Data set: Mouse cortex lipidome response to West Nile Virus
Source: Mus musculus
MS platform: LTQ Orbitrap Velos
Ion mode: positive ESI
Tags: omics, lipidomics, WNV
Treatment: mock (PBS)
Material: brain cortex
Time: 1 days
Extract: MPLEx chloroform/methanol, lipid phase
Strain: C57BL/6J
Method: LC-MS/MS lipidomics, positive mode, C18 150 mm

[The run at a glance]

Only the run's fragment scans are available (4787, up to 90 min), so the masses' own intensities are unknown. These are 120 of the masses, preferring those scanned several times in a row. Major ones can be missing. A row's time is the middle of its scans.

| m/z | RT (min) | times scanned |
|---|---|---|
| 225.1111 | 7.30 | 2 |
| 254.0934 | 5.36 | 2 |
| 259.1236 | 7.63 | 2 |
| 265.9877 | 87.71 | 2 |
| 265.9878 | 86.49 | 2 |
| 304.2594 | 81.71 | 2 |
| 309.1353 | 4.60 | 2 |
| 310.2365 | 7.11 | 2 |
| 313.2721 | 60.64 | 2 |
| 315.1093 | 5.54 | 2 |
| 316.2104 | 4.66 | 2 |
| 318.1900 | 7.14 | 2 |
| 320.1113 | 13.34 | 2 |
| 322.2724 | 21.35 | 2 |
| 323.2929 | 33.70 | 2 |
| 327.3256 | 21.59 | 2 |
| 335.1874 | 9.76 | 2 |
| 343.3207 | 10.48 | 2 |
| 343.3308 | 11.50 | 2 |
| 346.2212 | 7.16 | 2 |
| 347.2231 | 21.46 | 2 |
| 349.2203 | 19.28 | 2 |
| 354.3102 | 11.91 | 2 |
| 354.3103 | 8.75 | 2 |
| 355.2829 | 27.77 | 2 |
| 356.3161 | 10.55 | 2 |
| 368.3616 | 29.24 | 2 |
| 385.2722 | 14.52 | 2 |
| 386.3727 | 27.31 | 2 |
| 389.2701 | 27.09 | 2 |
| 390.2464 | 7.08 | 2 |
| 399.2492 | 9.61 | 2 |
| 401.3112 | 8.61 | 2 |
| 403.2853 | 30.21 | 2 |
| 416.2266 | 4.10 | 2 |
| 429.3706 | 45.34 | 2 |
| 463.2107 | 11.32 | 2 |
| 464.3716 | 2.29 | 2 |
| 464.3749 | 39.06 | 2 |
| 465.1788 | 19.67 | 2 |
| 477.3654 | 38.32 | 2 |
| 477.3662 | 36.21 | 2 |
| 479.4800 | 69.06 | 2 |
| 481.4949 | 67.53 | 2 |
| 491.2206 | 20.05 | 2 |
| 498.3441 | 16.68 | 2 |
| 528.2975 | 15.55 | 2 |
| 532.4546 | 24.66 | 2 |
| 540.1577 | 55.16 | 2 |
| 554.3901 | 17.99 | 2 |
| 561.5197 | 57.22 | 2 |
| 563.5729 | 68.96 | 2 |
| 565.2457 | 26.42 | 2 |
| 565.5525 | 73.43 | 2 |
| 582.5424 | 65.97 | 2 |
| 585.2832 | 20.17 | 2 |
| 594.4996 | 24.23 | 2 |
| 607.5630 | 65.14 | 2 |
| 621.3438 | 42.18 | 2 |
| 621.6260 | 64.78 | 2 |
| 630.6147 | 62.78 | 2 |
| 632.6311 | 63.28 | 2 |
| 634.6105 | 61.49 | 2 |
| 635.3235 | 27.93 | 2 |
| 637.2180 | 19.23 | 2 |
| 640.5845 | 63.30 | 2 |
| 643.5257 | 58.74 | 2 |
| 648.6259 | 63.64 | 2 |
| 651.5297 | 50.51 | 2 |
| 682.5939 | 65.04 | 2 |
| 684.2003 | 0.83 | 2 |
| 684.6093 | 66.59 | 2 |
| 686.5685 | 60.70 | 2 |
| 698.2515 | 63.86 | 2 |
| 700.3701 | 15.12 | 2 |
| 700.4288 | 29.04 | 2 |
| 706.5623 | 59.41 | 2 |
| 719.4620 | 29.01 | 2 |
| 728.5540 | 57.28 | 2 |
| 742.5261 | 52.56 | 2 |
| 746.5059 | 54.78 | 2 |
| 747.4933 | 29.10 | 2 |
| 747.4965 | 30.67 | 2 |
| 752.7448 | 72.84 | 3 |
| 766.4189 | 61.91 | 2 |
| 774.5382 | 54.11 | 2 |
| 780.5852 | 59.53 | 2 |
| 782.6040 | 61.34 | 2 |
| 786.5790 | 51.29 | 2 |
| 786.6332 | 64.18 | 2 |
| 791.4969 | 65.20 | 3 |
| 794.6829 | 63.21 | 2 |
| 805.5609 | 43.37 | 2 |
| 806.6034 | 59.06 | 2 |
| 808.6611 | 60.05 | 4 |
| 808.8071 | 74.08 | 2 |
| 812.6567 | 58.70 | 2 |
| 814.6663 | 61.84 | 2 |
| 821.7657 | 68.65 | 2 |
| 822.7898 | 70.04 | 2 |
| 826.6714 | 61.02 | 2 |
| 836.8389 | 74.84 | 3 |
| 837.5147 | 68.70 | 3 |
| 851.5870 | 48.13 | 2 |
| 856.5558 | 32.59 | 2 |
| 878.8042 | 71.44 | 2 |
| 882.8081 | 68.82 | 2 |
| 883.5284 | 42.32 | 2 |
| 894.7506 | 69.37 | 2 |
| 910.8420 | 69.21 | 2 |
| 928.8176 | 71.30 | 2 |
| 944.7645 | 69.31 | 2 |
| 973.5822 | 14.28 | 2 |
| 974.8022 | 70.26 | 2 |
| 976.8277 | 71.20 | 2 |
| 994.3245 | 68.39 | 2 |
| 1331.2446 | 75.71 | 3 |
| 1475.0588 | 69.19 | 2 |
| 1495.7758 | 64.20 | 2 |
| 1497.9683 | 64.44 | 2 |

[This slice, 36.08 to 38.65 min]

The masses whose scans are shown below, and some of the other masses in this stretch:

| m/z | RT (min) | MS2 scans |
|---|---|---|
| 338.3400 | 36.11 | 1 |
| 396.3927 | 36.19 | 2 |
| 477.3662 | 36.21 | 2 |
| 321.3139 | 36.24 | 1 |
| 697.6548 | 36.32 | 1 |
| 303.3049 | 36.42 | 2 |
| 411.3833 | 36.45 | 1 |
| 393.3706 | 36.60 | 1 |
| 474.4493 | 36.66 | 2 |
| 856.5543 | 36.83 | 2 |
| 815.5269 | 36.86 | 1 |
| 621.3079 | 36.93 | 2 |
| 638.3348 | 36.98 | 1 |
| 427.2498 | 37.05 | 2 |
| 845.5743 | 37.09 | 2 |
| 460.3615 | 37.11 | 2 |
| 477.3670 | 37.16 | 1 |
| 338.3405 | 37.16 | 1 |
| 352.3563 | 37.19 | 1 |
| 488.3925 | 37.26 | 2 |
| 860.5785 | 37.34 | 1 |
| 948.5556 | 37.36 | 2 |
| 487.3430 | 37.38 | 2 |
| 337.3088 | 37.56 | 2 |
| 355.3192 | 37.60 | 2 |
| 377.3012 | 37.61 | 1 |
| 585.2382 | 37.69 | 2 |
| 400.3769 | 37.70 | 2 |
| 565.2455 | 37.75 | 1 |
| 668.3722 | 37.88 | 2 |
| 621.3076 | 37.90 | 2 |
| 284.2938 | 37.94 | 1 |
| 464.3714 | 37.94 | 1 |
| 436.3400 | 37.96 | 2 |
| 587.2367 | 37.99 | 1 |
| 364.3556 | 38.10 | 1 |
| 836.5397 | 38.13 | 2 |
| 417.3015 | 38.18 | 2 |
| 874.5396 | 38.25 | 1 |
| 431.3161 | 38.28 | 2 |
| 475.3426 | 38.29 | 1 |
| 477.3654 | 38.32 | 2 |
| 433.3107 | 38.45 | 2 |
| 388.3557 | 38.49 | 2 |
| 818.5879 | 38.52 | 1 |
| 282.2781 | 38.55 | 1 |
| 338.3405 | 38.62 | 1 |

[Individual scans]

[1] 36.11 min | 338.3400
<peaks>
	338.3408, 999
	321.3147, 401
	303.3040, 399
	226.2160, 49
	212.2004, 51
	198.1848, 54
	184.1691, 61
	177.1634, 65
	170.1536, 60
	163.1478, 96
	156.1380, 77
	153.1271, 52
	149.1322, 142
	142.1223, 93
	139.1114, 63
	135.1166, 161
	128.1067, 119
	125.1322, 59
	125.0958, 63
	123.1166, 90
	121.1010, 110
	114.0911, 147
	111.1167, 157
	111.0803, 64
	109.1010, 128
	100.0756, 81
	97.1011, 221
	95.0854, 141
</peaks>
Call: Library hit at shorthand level: FA 22:1 amide | C22H43NO | [M+H]+. Belongs to fatty acid amide.
Peak assignments: 97.1011 = C7H13+; 109.1010 = C8H13+; 111.1167 = C8H15+; 114.0911 = C6H12NO+; 121.1010 = C9H13+; 123.1166 = C9H15+; 125.1322 = C9H17+; 128.1067 = C7H14NO+; 135.1166 = C10H15+; 139.1114 = C9H15O+; 142.1223 = C8H16NO+; 149.1322 = C11H17+; 153.1271 = C10H17O+; 156.1380 = C9H18NO+; 163.1478 = C12H19+; 170.1536 = C10H20NO+; 177.1634 = C13H21+; 184.1691 = C11H22NO+; 198.1848 = C12H24NO+; 212.2004 = C13H26NO+; 226.2160 = C14H28NO+; 303.3040 = C22H39+ (H2O + NH3 lost); 321.3147 = C22H41O+ (NH3 lost); 338.3408 = C22H44NO+ (precursor)

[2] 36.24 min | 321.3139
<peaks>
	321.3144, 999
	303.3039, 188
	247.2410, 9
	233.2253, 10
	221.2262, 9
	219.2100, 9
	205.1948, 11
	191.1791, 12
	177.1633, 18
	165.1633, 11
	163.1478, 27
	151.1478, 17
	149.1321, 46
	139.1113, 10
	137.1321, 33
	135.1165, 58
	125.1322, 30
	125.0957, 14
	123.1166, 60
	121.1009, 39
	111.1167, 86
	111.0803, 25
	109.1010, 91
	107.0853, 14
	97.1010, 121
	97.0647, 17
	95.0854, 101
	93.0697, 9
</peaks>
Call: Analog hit: Lactobacillic acid | CCCCCCC1CC1CCCCCCCCCC(=O)O | [M+H-H2O]+ | delta +42.0470 | +C3H6. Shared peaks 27, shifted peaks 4. Ion formula C22H41O+.
Peak assignments: 93.0697 = C7H9+; 95.0854 = C7H11+; 97.0647 = C6H9O+; 97.1010 = C7H13+; 107.0853 = C8H11+; 109.1010 = C8H13+; 111.0803 = C7H11O+; 111.1167 = C8H15+; 121.1009 = C9H13+; 123.1166 = C9H15+; 125.0957 = C8H13O+; 125.1322 = C9H17+; 135.1165 = C10H15+; 137.1321 = C10H17+; 139.1113 = C9H15O+; 149.1321 = C11H17+; 151.1478 = C11H19+; 163.1478 = C12H19+; 165.1633 = C12H21+; 177.1633 = C13H21+; 191.1791 = C14H23+; 205.1948 = C15H25+; 219.2100 = C16H27+; 221.2262 = C16H29+; 233.2253 = C17H29+ (C5H12O lost); 247.2410 = C18H31+ (C4H10O lost); 303.3039 = C22H39+ (H2O lost); 321.3144 = C22H41O+ (precursor)

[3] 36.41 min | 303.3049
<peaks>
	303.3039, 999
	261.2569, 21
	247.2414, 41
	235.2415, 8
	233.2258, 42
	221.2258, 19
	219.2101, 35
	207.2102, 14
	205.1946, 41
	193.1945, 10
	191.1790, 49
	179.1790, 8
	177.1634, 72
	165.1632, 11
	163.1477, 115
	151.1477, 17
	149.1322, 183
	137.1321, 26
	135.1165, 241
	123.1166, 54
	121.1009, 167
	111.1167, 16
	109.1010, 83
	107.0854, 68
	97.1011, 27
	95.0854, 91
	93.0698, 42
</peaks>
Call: Composition C22H39+; not identified further. (p = 1.00).
Chance of each structure for C22H38 [M+H]+: CCC=CCC=CCC=CCC=CCCCCCCCCC (in silico): 11%; none of these: 89%
Peak assignments: 93.0698 = C7H9+; 95.0854 = C7H11+; 97.1011 = C7H13+; 107.0854 = C8H11+; 109.1010 = C8H13+; 111.1167 = C8H15+; 121.1009 = C9H13+; 123.1166 = C9H15+; 135.1165 = C10H15+; 137.1321 = C10H17+; 149.1322 = C11H17+; 151.1477 = C11H19+; 163.1477 = C12H19+; 165.1632 = C12H21+; 177.1634 = C13H21+; 191.1790 = C14H23+; 205.1946 = C15H25+ (C7H14 lost); 207.2102 = C15H27+ (C7H12 lost); 219.2101 = C16H27+ (C6H12 lost); 221.2258 = C16H29+ (C6H10 lost); 233.2258 = C17H29+ (C5H10 lost); 247.2414 = C18H31+ (C4H8 lost); 261.2569 = C19H33+ (C3H6 lost); 303.3039 = C22H39+ (precursor)

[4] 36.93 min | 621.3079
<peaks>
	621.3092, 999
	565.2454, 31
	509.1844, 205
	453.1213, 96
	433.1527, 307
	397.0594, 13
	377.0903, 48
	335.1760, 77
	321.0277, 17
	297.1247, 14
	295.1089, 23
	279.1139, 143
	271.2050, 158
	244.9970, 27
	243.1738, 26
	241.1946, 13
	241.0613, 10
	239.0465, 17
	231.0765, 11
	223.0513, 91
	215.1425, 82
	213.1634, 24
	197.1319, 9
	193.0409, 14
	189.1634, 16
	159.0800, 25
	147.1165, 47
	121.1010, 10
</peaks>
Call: Ion C33H51O7P2+, likely [M+H]+ of C33H50O7P2; structure open. (p = 0.96). Class: Benzene and substituted derivatives.
Peak assignments: 147.1165 = C11H15+; 159.0800 = C11H11O+; 189.1634 = C14H21+; 213.1634 = C16H21+; 215.1425 = C15H19O+; 223.0513 = C11H12O3P+; 239.0465 = C11H12O4P+; 241.1946 = C18H25+; 243.1738 = C17H23O+; 244.9970 = C5H11O7P2+; 271.2050 = C19H27O+; 279.1139 = C15H20O3P+; 295.1089 = C15H20O4P+; 297.1247 = C15H22O4P+; 321.0277 = C11H15O7P2+; 335.1760 = C19H28O3P+; 377.0903 = C15H23O7P2+; 397.0594 = C17H19O7P2+; 433.1527 = C19H31O7P2+; 453.1213 = C21H27O7P2+; 509.1844 = C25H35O7P2+; 565.2454 = C29H43O7P2+ (C4H8 lost); 621.3092 = C33H51O7P2+ (precursor)

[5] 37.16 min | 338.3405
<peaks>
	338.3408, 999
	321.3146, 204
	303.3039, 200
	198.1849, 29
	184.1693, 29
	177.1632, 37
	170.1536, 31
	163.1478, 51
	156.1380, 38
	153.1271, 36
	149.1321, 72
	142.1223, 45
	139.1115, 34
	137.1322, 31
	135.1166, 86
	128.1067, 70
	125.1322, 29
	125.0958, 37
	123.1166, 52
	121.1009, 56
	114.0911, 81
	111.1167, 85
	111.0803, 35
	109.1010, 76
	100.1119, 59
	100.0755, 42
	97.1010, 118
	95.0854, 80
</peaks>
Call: Ion C22H44NO+, likely [M+H]+ of C22H43NO; structure open. (p = 0.97). Class: Fatty Acyls.
Peak assignments: 95.0854 = C7H11+; 97.1010 = C7H13+; 100.0755 = C5H10NO+; 100.1119 = C6H14N+; 109.1010 = C8H13+; 111.0803 = C7H11O+; 111.1167 = C8H15+; 114.0911 = C6H12NO+; 121.1009 = C9H13+; 123.1166 = C9H15+; 125.0958 = C8H13O+; 125.1322 = C9H17+; 128.1067 = C7H14NO+; 135.1166 = C10H15+; 137.1322 = C10H17+; 139.1115 = C9H15O+; 142.1223 = C8H16NO+; 149.1321 = C11H17+; 153.1271 = C10H17O+; 156.1380 = C9H18NO+; 163.1478 = C12H19+; 170.1536 = C10H20NO+; 177.1632 = C13H21+; 184.1693 = C11H22NO+; 198.1849 = C12H24NO+; 303.3039 = C22H39+ (H2O + NH3 lost); 321.3146 = C22H41O+ (NH3 lost); 338.3408 = C22H44NO+ (precursor)

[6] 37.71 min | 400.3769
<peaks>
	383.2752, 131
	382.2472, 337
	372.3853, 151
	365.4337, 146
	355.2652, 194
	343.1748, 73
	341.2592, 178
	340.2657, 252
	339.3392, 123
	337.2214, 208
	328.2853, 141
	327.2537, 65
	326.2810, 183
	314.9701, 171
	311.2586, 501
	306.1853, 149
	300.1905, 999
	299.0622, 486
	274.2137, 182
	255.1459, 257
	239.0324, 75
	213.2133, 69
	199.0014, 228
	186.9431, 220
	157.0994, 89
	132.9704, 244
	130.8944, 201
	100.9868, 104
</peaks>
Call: Ion formula probably C24H50NO3+. Some main peaks are unassigned, so the spectrum may be mixed.

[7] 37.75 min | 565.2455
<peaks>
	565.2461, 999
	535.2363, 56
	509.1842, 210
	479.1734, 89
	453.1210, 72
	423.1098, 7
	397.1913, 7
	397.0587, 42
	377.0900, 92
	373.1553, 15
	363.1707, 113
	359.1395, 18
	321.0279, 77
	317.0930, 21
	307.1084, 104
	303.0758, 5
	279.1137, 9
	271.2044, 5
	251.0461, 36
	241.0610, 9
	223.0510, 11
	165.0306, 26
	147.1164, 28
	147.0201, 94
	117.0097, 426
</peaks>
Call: Precursor loses CH2O to 535.2363, C4H8 to 509.1842. Small ions: 147.1164 C11H15+.

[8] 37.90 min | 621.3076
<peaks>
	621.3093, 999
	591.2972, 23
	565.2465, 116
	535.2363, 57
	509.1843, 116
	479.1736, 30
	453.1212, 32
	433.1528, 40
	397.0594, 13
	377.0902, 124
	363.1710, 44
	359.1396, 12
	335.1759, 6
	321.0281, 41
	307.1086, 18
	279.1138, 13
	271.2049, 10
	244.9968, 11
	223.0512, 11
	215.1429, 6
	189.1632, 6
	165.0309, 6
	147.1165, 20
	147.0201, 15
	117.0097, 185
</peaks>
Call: Ion C33H51O7P2+, likely [M+H]+ of C33H50O7P2; structure open. A better scan would help confirm this. (p = 0.74).
Chance of each structure for C33H50O7P2 [M+H]+: CC(C)(C)c1ccc(OP2OCC3(CO2)COP(=O)(Oc2ccc(C(C)(C)C)cc2C(C)(C)C)OC3)c(C(C)(C)C)c1: 26%; CC(C)(C)c1ccc(OP2(=O)OCC3(CO2)COP(=O)(c2ccc(C(C)(C)C)cc2C(C)(C)C)OC3)c(C(C)(C)C)c1 (in silico): 3%; none of these: 71%
Peak assignments: 147.0201 = C5H8O3P+; 147.1165 = C11H15+; 223.0512 = C11H12O3P+; 244.9968 = C5H11O7P2+; 271.2049 = C19H27O+; 279.1138 = C15H20O3P+; 307.1086 = C16H20O4P+; 321.0281 = C11H15O7P2+; 377.0902 = C15H23O7P2+; 397.0594 = C17H19O7P2+; 433.1528 = C19H31O7P2+; 453.1212 = C21H27O7P2+; 479.1736 = C24H33O6P2+; 509.1843 = C25H35O7P2+; 535.2363 = C28H41O6P2+ (C5H10O lost); 565.2465 = C29H43O7P2+ (C4H8 lost); 591.2972 = C32H49O6P2+ (CH2O lost); 621.3093 = C33H51O7P2+ (precursor)

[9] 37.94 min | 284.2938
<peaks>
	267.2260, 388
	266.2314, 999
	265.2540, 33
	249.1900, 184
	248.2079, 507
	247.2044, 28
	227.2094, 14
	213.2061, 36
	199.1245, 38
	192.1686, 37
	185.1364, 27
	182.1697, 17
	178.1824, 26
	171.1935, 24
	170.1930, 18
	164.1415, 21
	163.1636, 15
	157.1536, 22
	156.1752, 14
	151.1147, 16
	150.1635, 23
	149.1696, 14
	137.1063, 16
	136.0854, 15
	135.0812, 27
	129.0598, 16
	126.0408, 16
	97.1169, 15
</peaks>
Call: Ion formula probably C18H38NO+. A better scan would help confirm this. Some main peaks are unassigned, so the spectrum may be mixed.

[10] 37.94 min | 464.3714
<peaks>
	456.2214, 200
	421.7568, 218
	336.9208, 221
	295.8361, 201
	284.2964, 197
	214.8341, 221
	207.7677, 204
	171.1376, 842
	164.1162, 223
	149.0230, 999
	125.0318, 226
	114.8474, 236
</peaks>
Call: Composition C28H50NO4+; not identified further.

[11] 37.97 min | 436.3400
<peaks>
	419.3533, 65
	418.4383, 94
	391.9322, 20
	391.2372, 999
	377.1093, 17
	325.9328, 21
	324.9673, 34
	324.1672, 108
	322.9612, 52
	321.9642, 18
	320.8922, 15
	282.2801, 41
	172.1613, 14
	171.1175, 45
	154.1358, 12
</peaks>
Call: Ion formula probably C26H46NO4+. Some main peaks are unassigned, so the spectrum may be mixed.

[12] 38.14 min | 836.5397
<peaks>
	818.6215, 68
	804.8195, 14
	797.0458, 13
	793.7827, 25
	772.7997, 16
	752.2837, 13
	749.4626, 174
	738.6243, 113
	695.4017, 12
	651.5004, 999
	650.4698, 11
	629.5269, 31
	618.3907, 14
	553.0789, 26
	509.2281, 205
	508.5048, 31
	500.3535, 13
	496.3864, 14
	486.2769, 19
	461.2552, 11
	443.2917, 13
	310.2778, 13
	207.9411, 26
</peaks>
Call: Ion C46H79NO10P+, likely [M+H]+ of C46H78NO10P; structure open. (p = 0.92). Class: Glycerophospholipids. A better scan would help confirm this.
Peak assignments: 509.2281 = C26H38O8P+; 749.4626 = C41H68NO9P+•

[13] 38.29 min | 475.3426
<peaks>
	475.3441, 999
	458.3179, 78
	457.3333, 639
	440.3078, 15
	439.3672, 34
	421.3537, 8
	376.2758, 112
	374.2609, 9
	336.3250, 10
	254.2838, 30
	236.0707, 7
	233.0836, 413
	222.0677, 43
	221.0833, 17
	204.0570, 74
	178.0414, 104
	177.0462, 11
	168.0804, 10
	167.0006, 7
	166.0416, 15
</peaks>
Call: Formula candidates: C29H48ClN2O+, score 0.10. Precursor loses NH3 to 458.3179, H2O to 457.3333.

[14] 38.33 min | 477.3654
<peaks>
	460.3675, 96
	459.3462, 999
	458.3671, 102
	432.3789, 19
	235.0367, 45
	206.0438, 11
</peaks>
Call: Ion formula probably C28H49N2O4+. A better scan would help confirm this. Some main peaks are unassigned, so the spectrum may be mixed.

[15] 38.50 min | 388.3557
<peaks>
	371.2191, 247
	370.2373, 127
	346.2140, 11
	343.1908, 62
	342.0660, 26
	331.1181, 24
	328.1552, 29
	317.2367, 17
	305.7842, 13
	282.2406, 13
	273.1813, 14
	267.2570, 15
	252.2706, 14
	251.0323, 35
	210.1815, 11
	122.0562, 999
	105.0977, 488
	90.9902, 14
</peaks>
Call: Composition C26H46NO+; not identified further. A better scan would help confirm this. Some main peaks are unassigned, so the spectrum may be mixed.

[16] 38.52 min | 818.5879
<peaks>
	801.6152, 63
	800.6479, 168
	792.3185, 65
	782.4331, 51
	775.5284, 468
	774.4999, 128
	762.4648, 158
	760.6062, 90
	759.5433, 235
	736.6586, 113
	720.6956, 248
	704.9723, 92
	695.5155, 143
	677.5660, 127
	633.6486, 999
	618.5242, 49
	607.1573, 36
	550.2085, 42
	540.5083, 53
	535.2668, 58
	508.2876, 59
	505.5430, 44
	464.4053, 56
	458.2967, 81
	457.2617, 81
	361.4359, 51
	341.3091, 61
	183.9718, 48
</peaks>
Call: Ion formula probably C44H85NO10P+.

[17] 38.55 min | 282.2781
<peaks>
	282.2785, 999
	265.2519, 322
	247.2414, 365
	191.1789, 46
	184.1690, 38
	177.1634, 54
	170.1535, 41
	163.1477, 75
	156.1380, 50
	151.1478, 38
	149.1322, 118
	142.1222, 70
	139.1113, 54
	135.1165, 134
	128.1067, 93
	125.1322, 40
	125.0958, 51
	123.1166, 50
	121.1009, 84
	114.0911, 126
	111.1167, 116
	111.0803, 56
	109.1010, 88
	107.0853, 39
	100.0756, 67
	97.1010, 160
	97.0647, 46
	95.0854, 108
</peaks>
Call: Tentatively the lipid FA 18:1 amide (C18H35NO, [M+H]+). (p = 0.53).
Peak assignments: 95.0854 = C7H11+; 97.0647 = C6H9O+; 97.1010 = C7H13+; 100.0756 = C5H10NO+; 107.0853 = C8H11+; 109.1010 = C8H13+; 111.0803 = C7H11O+; 111.1167 = C8H15+; 114.0911 = C6H12NO+; 121.1009 = C9H13+; 123.1166 = C9H15+; 125.0958 = C8H13O+; 125.1322 = C9H17+; 128.1067 = C7H14NO+; 135.1165 = C10H15+; 139.1113 = C9H15O+; 142.1222 = C8H16NO+; 149.1322 = C11H17+; 151.1478 = C11H19+; 156.1380 = C9H18NO+; 170.1535 = C10H20NO+; 184.1690 = C11H22NO+ (C7H14 lost); 247.2414 = C18H31+ (H2O + NH3 lost); 265.2519 = C18H33O+ (NH3 lost); 282.2785 = C18H36NO+ (precursor)

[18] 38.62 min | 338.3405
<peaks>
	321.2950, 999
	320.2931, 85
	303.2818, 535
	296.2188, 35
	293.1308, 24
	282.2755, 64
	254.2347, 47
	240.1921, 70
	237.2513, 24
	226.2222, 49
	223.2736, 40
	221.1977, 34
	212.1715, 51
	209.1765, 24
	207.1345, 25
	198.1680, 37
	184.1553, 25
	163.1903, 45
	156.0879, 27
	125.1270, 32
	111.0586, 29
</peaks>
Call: Composition C22H44NO+; not identified further. A better scan would help confirm this.

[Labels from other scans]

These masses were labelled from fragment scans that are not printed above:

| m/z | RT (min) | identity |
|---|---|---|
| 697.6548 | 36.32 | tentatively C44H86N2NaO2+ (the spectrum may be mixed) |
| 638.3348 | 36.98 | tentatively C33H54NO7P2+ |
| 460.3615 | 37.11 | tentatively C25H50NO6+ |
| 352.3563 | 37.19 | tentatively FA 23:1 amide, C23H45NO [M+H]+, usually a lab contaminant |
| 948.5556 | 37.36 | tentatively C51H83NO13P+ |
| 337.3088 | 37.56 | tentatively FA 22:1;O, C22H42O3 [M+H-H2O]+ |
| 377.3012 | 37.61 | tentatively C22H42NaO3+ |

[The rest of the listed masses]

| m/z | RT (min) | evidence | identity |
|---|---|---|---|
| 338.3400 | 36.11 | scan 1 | putatively FA 22:1 amide, C22H43NO [M+H]+, usually a lab contaminant |
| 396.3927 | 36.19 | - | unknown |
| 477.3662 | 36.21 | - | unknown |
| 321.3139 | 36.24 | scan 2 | C22H41O+ |
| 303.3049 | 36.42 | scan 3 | C22H39+ |
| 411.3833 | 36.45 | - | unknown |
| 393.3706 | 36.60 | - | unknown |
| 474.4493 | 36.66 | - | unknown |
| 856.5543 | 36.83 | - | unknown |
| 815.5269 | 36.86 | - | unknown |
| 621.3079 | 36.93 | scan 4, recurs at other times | probably C33H50O7P2 [M+H]+ (perhaps background, or a peak's tail) |
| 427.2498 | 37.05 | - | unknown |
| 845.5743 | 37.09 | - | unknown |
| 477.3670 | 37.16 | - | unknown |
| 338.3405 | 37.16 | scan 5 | probably C22H43NO [M+H]+ |
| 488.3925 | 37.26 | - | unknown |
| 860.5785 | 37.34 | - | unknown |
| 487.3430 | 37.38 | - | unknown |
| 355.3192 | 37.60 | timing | probably [M+H]+ of the molecule that gives 337.3088 (tentatively FA 22:1;O) |
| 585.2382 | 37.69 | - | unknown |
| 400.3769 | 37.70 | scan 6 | tentatively C24H50NO3+ (the spectrum may be mixed) |
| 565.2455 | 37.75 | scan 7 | unknown |
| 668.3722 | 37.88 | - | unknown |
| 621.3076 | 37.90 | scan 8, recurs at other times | probably C33H50O7P2 [M+H]+ (perhaps background, or a peak's tail) |
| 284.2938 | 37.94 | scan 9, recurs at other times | tentatively C18H38NO+ (the spectrum may be mixed) (perhaps background, or a peak's tail) |
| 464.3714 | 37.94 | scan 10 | probably C28H50NO4+ |
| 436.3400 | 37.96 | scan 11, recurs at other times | tentatively C26H46NO4+ (the spectrum may be mixed) (perhaps background, or a peak's tail) |
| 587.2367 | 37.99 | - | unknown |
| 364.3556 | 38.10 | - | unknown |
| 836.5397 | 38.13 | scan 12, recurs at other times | probably C46H78NO10P [M+H]+ (perhaps background, or a peak's tail) |
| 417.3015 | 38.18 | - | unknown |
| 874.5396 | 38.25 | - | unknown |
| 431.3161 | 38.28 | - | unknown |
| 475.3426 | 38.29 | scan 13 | unknown |
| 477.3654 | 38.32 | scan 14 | tentatively C28H49N2O4+ (the spectrum may be mixed) |
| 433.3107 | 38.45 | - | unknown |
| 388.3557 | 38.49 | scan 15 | probably C26H46NO+ (the spectrum may be mixed) |
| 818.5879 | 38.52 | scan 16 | tentatively C44H85NO10P+ |
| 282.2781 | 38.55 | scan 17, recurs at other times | tentatively FA 18:1 amide, C18H35NO [M+H]+, usually a lab contaminant (perhaps background, or a peak's tail) |
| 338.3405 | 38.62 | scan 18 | probably C22H44NO+ |

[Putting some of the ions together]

- At 37.56 min, 2 masses probably come from one molecule, tentatively FA 22:1;O (C22H42O3): 337.3088 [M+H-H2O]+ and 355.3192 [M+H]+.